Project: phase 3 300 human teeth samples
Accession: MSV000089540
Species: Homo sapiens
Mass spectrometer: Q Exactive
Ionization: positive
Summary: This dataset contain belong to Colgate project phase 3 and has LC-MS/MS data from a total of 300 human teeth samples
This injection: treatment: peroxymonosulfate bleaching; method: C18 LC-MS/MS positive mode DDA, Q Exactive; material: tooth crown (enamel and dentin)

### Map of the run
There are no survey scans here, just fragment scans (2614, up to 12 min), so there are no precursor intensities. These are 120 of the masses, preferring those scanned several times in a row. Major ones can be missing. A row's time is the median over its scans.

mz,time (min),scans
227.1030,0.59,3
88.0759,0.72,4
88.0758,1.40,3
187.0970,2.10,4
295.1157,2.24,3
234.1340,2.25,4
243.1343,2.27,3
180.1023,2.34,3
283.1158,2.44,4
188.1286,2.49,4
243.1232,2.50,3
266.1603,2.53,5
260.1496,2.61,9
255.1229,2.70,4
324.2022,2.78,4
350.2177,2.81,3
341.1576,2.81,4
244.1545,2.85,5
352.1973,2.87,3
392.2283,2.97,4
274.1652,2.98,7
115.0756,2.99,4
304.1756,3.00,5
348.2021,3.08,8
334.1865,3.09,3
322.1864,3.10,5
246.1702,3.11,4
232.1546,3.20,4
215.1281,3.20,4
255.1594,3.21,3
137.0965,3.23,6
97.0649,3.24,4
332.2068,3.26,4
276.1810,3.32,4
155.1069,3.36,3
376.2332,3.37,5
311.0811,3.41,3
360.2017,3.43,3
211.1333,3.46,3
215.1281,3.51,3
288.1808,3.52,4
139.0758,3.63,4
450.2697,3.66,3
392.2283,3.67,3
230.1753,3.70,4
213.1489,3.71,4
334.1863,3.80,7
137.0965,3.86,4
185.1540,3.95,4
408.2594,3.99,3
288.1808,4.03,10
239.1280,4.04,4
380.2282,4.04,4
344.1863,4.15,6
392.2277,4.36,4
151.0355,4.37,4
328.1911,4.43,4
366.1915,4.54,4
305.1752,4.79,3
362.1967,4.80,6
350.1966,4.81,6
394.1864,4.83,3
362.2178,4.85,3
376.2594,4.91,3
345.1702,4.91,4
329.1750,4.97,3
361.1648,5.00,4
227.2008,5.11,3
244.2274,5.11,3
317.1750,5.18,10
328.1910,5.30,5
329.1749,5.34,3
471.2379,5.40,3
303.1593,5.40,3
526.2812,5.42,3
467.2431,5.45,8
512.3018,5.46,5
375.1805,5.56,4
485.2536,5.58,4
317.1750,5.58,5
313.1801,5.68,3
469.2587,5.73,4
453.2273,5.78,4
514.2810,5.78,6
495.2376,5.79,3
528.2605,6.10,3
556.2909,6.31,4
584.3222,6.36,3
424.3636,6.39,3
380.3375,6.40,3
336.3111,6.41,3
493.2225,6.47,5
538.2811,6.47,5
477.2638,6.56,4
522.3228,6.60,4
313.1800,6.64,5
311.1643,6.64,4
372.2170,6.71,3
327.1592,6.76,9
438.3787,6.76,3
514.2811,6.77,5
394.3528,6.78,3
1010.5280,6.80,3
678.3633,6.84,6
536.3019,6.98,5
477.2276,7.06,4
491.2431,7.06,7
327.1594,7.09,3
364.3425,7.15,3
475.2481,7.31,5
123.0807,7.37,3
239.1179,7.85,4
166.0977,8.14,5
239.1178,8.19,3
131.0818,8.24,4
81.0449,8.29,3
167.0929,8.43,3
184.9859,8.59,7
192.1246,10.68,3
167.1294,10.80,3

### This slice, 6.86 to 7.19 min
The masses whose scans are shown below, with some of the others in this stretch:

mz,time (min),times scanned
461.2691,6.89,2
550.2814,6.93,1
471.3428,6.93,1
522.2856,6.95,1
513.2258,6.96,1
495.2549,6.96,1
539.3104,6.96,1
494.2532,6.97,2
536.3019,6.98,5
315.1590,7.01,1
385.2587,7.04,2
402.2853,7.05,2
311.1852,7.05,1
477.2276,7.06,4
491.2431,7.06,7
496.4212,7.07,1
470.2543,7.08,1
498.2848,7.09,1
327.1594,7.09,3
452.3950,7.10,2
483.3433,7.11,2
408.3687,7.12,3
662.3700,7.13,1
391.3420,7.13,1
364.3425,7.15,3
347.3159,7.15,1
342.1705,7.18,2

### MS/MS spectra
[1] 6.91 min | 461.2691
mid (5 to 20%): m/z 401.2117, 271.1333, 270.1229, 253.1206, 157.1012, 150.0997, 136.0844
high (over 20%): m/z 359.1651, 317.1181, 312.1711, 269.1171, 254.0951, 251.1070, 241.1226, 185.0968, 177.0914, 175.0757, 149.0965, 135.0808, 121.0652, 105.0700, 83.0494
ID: Ion formula probably C30H37O4+.
Assigned peaks:
83.0494 C5H7O+
105.0700 C8H9+
121.0652 C8H9O+
135.0808 C9H11O+
149.0965 C10H13O+
157.1012 C12H13+
175.0757 C11H11O2+
177.0914 C11H13O2+
185.0968 C13H13O+
241.1226 C16H17O2+
251.1070 C17H15O2+
254.0951 C16H14O3+•
269.1171 C17H17O3+
271.1333 C17H19O3+
317.1181 C21H17O3+
359.1651 C24H23O3+
401.2117 C27H29O3+

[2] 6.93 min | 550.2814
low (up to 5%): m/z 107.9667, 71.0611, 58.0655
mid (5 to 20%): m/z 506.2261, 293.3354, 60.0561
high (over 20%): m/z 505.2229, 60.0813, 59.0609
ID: By mass alone: 60.0813 C3H10N+, 59.0609 C2H7N2+.

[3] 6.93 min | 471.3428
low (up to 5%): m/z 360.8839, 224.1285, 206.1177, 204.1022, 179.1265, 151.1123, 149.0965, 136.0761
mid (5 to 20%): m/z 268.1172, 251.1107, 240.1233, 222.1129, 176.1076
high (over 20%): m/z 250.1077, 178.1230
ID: Ion formula probably C25H47N2O6+. This ion alone may not settle the call.
Assigned peaks:
176.1076 C11H14NO+
178.1230 C11H16NO+
222.1129 C12H16NO3+
240.1233 C12H18NO4+
250.1077 C13H16NO4+

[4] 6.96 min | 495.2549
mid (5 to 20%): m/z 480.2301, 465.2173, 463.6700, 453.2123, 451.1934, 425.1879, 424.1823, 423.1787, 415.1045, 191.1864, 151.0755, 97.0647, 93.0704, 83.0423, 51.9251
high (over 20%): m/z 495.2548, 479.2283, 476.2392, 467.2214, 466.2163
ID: By mass alone: 97.0647 C6H9O+, 93.0704 C7H9+.

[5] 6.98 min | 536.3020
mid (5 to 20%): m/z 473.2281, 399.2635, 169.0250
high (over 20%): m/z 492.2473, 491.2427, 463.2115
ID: By mass alone: 169.0250 C6H5N2O4+. Ranked ion formulas (unconfirmed): C32H42NO6+, score 0.20.

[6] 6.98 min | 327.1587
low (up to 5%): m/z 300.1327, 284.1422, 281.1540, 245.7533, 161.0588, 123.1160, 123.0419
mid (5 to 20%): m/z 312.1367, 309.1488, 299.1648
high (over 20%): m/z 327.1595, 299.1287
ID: Ion C20H23O4+, likely [M+H]+ of C20H22O4; structure open.
Chance of each structure for C20H22O4 [M+H]+:
Uncinatone, CC1=C(C)C2=CC(=O)c3c(O)c4c(c(O)c3C2(C)CC1)OC(C)C4 (11%)
not listed (89%)
Assigned peaks:
281.1540 C19H21O2+
284.1422 C18H20O3+•
299.1287 C18H19O4+
299.1648 C19H23O3+
309.1488 C20H21O3+
312.1367 C19H20O4+•
327.1595 C20H23O4+ precursor

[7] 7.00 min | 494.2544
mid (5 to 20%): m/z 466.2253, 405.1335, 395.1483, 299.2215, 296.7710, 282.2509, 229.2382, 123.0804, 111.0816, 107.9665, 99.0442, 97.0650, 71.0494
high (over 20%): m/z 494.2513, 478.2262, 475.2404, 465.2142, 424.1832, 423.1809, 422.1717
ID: By mass alone: 99.0442 C5H7O2+, 97.0650 C6H9O+, 71.0494 C4H7O+.

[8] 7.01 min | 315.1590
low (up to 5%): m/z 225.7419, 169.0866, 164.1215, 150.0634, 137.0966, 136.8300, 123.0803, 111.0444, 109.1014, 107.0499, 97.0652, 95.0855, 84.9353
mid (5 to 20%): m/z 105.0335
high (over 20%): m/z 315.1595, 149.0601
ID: Ion formula probably C19H23O4+.
Assigned peaks:
105.0335 C7H5O+
149.0601 C9H9O2+
315.1595 C19H23O4+ precursor

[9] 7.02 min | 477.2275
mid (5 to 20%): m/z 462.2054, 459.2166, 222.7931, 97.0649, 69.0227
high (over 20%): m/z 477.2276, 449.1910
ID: Neutral losses: H2O to 459.2166. By mass alone: 97.0649 C6H9O+.

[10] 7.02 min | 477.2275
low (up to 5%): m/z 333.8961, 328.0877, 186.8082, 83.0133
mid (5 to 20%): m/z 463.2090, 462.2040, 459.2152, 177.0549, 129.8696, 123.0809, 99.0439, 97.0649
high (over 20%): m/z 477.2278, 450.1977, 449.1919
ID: By mass alone: 99.0439 C5H7O2+, 97.0649 C6H9O+, 83.0133 C4H3O2+.

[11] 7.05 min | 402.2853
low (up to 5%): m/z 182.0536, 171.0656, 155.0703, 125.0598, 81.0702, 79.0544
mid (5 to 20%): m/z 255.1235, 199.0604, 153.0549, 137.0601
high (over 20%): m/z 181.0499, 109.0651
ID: Ion C21H40NO6+, likely [M+NH4]+ of C21H36O6; structure open.
Chance of each structure for C21H36O6 [M+NH4]+:
tributyl cyclohexane-1,2,4-tricarboxylate, CCCCOC(=O)C1CCC(C(=O)OCCCC)C(C(=O)OCCCC)C1 (22%)
tributyl cyclohexane-1,2,3-tricarboxylate, CCCCOC(=O)C1CCCC(C(=O)OCCCC)C1C(=O)OCCCC (13%)
tributyl cyclohexane-1,3,5-tricarboxylate, CCCCOC(=O)C1CC(C(=O)OCCCC)CC(C(=O)OCCCC)C1 (11%)
tris(2-methylpropyl) cyclohexane-1,2,3-tricarboxylate, CC(C)COC(=O)C1CCCC(C(=O)OCC(C)C)C1C(=O)OCC(C)C (9%)
tris(2-methylpropyl) cyclohexane-1,3,5-tricarboxylate, CC(C)COC(=O)C1CC(C(=O)OCC(C)C)CC(C(=O)OCC(C)C)C1 (7%)
not listed (38%)
Assigned peaks:
109.0651 C7H9O+
137.0601 C8H9O2+
153.0549 C8H9O3+
181.0499 C9H9O4+
199.0604 C9H11O5+

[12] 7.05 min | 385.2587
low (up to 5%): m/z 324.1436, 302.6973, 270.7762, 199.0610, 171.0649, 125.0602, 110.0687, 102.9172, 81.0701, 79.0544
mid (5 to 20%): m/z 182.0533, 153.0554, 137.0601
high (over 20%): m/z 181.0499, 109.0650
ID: Elutes with scan 11, and together they fit one molecule, C21H36O6, as [M+NH4]+ there and [M+H]+ here. That would make the ion C21H37O6+.
Chance of each structure for C21H36O6 [M+H]+:
tributyl cyclohexane-1,2,3-tricarboxylate, CCCCOC(=O)C1CCCC(C(=O)OCCCC)C1C(=O)OCCCC (22%)
tributyl cyclohexane-1,2,4-tricarboxylate, CCCCOC(=O)C1CCC(C(=O)OCCCC)C(C(=O)OCCCC)C1 (15%)
tris(2-methylpropyl) cyclohexane-1,2,3-tricarboxylate, CC(C)COC(=O)C1CCCC(C(=O)OCC(C)C)C1C(=O)OCC(C)C (9%)
tributyl cyclohexane-1,3,5-tricarboxylate, CCCCOC(=O)C1CC(C(=O)OCCCC)CC(C(=O)OCCCC)C1 (6%)
tris(2-methylpropyl) cyclohexane-1,2,4-tricarboxylate, CC(C)COC(=O)C1CCC(C(=O)OCC(C)C)C(C(=O)OCC(C)C)C1 (6%)
not listed (42%)
Assigned peaks:
109.0650 C7H9O+
137.0601 C8H9O2+
153.0554 C8H9O3+
171.0649 C8H11O4+
181.0499 C9H9O4+

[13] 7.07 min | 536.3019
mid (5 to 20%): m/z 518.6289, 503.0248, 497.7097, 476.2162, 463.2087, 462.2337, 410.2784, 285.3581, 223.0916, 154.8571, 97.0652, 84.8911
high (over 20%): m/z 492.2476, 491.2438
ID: Neutral losses: C2H7N to 491.2438. By mass alone: 97.0652 C6H9O+.

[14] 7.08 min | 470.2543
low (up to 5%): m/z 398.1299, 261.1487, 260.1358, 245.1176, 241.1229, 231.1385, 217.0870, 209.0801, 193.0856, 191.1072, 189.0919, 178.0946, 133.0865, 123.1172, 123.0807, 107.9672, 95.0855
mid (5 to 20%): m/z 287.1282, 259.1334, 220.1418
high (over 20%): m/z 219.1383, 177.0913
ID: Ion C27H36NO6+, likely [M+NH4]+ of C27H32O6; structure open.
Assigned peaks:
177.0913 C11H13O2+
219.1383 C14H19O2+
241.1229 C16H17O2+
259.1334 C16H19O3+
261.1487 C16H21O3+
287.1282 C17H19O4+

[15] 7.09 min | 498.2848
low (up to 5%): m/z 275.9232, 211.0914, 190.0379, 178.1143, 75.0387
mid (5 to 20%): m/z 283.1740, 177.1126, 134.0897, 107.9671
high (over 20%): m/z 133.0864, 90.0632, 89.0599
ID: By mass alone: 133.0864 C6H13O3+, 89.0599 C4H9O2+. Commonly read as 133.0864 (polyethylene glycol unit), 89.0599 (polyethylene glycol unit), though other structures fit.

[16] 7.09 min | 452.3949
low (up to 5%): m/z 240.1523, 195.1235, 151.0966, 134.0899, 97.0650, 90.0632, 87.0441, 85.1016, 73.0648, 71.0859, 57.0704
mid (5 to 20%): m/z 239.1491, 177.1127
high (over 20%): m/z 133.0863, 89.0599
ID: [M+NH4]+ of C24H50O6; probably CCCCCCCCCCCCCCOCCOCCOCCOCCOCCO or a near isomer. Class: Organooxygen compounds.
Assigned peaks:
151.0966 C6H15O4+
239.1491 C10H23O6+

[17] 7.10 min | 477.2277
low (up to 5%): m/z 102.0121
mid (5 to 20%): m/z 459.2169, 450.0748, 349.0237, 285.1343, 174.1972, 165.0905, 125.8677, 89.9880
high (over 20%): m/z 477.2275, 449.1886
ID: Neutral losses: H2O to 459.2169. By mass alone: 174.1972 C9H24N3+.

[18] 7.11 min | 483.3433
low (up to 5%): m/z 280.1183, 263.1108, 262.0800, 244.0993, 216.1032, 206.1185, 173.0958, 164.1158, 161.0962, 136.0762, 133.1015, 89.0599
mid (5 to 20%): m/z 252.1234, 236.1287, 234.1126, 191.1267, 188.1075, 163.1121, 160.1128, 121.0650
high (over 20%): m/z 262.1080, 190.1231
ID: Ion formula probably C26H47N2O6+. This ion alone may not settle the call.
Assigned peaks:
121.0650 C8H9O+
160.1128 C11H14N+
163.1121 C11H15O+
188.1075 C12H14NO+
190.1231 C12H16NO+
234.1126 C13H16NO3+
236.1287 C13H18NO3+
252.1234 C13H18NO4+
262.1080 C14H16NO4+

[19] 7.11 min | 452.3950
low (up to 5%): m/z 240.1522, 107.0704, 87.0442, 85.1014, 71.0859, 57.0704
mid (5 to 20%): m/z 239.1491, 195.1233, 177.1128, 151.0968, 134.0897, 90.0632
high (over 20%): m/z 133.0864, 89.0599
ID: [M+NH4]+ of C24H50O6; probably CCCCCCCCCCCCCCOCCOCCOCCOCCOCCO or a near isomer. Class: Organooxygen compounds.
Assigned peaks:
151.0968 C6H15O4+
195.1233 C8H19O5+
239.1491 C10H23O6+

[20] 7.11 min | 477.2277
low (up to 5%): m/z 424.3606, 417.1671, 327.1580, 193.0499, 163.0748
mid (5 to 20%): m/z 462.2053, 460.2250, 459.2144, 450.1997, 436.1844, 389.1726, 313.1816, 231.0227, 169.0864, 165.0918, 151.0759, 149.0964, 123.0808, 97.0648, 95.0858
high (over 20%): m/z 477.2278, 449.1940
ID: By mass alone: 169.0864 C9H13O3+, 165.0918 C10H13O2+, 151.0759 C9H11O2+, 149.0964 C10H13O+, 97.0648 C6H9O+, 95.0858 C7H11+.

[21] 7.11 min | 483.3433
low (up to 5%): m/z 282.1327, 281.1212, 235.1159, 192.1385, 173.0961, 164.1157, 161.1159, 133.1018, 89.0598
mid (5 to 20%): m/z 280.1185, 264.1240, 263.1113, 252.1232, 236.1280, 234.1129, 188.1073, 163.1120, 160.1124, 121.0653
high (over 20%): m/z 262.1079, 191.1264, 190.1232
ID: Ion formula probably C26H47N2O6+. This ion alone may not settle the call.
Assigned peaks:
121.0653 C8H9O+
133.1018 C10H13+
160.1124 C11H14N+
163.1120 C11H15O+
188.1073 C12H14NO+
190.1232 C12H16NO+
234.1129 C13H16NO3+
236.1280 C13H18NO3+
252.1232 C13H18NO4+
262.1079 C14H16NO4+
264.1240 C14H18NO4+

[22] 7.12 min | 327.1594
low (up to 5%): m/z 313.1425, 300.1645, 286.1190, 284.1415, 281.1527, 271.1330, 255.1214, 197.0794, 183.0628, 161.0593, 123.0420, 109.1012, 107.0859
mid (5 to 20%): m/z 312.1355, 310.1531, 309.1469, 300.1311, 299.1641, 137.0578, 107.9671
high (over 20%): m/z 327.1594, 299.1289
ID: Composition C20H23O4+; not identified further. May be an in-source fragment.

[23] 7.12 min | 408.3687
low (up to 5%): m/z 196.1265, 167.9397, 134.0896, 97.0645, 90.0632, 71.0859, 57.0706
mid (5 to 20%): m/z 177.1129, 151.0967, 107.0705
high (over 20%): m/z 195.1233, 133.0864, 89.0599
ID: Tentatively 2-[2-[2-(2-tetradecoxyethoxy)ethoxy]ethoxy]ethanol, CCCCCCCCCCCCCCOCCOCCOCCOCCO or a related isomer (C22H46O5, [M+NH4]+). Class: Organooxygen compounds.
Assigned peaks:
107.0705 C4H11O3+
151.0967 C6H15O4+
195.1233 C8H19O5+

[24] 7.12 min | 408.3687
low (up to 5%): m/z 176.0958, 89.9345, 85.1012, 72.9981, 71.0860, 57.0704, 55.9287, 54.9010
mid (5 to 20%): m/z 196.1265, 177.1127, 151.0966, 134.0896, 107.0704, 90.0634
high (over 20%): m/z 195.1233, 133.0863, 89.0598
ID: Tentatively 2-[2-[2-(2-tetradecoxyethoxy)ethoxy]ethoxy]ethanol, CCCCCCCCCCCCCCOCCOCCOCCOCCO or a related isomer (C22H46O5, [M+NH4]+). Class: Organooxygen compounds.
Assigned peaks:
107.0704 C4H11O3+
151.0966 C6H15O4+
195.1233 C8H19O5+

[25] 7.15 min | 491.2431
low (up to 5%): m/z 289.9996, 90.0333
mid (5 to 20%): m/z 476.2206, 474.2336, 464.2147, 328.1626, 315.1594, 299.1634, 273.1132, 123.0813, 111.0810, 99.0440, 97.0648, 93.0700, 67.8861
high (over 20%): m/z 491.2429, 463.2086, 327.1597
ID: By mass alone: 111.0810 C7H11O+, 99.0440 C5H7O2+, 97.0648 C6H9O+, 93.0700 C7H9+.

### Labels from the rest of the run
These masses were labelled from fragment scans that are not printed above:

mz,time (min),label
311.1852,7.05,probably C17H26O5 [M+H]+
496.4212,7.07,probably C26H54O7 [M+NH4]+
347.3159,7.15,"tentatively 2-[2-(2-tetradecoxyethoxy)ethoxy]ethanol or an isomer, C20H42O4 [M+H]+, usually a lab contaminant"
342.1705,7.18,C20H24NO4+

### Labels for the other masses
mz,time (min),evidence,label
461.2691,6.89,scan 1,tentatively C30H37O4+
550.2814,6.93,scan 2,unlabelled
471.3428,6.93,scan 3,tentatively C25H47N2O6+
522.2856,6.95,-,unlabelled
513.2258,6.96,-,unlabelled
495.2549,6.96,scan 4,unlabelled
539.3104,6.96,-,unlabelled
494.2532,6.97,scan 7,unlabelled
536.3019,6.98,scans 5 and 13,unlabelled
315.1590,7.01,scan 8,tentatively C19H23O4+
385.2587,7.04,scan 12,probably C21H36O6 [M+H]+
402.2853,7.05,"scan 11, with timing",probably [M+NH4]+ of the molecule that gives 385.2587 (C21H36O6)
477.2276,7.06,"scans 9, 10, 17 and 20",unlabelled
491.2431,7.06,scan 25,unlabelled
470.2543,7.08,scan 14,probably C27H32O6 [M+NH4]+
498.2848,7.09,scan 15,unlabelled
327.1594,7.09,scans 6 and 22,probably C20H22O4 [M+H]+
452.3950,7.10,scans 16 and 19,"likely CCCCCCCCCCCCCCOCCOCCOCCOCCOCCO or an isomer, C24H50O6 [M+NH4]+, usually a lab contaminant"
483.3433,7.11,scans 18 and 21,tentatively C26H47N2O6+
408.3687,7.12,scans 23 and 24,"tentatively 2-[2-[2-(2-tetradecoxyethoxy)ethoxy]ethoxy]ethanol or an isomer, C22H46O5 [M+NH4]+, usually a lab contaminant"
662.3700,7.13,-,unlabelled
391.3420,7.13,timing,"probably [M+H]+ of the molecule that gives 408.3687 (C22H46O5), usually a lab contaminant"
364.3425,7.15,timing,"probably [M+NH4]+ of the molecule that gives 347.3159 (tentatively 2-[2-(2-tetradecoxyethoxy)ethoxy]ethanol or an isomer), usually a lab contaminant"

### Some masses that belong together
- At 7.04 min, 2 masses probably come from one molecule, C21H36O6: 385.2587 [M+H]+ and 402.2853 [M+NH4]+.
- At 7.12 min, 2 masses probably come from one molecule, tentatively 2-[2-[2-(2-tetradecoxyethoxy)ethoxy]ethoxy]ethanol or an isomer (C22H46O5), usually a lab contaminant: 408.3687 [M+NH4]+ and 391.3420 [M+H]+.
- At 7.15 min, 2 masses probably come from one molecule, tentatively 2-[2-(2-tetradecoxyethoxy)ethoxy]ethanol or an isomer (C20H42O4), usually a lab contaminant: 347.3159 [M+H]+ and 364.3425 [M+NH4]+.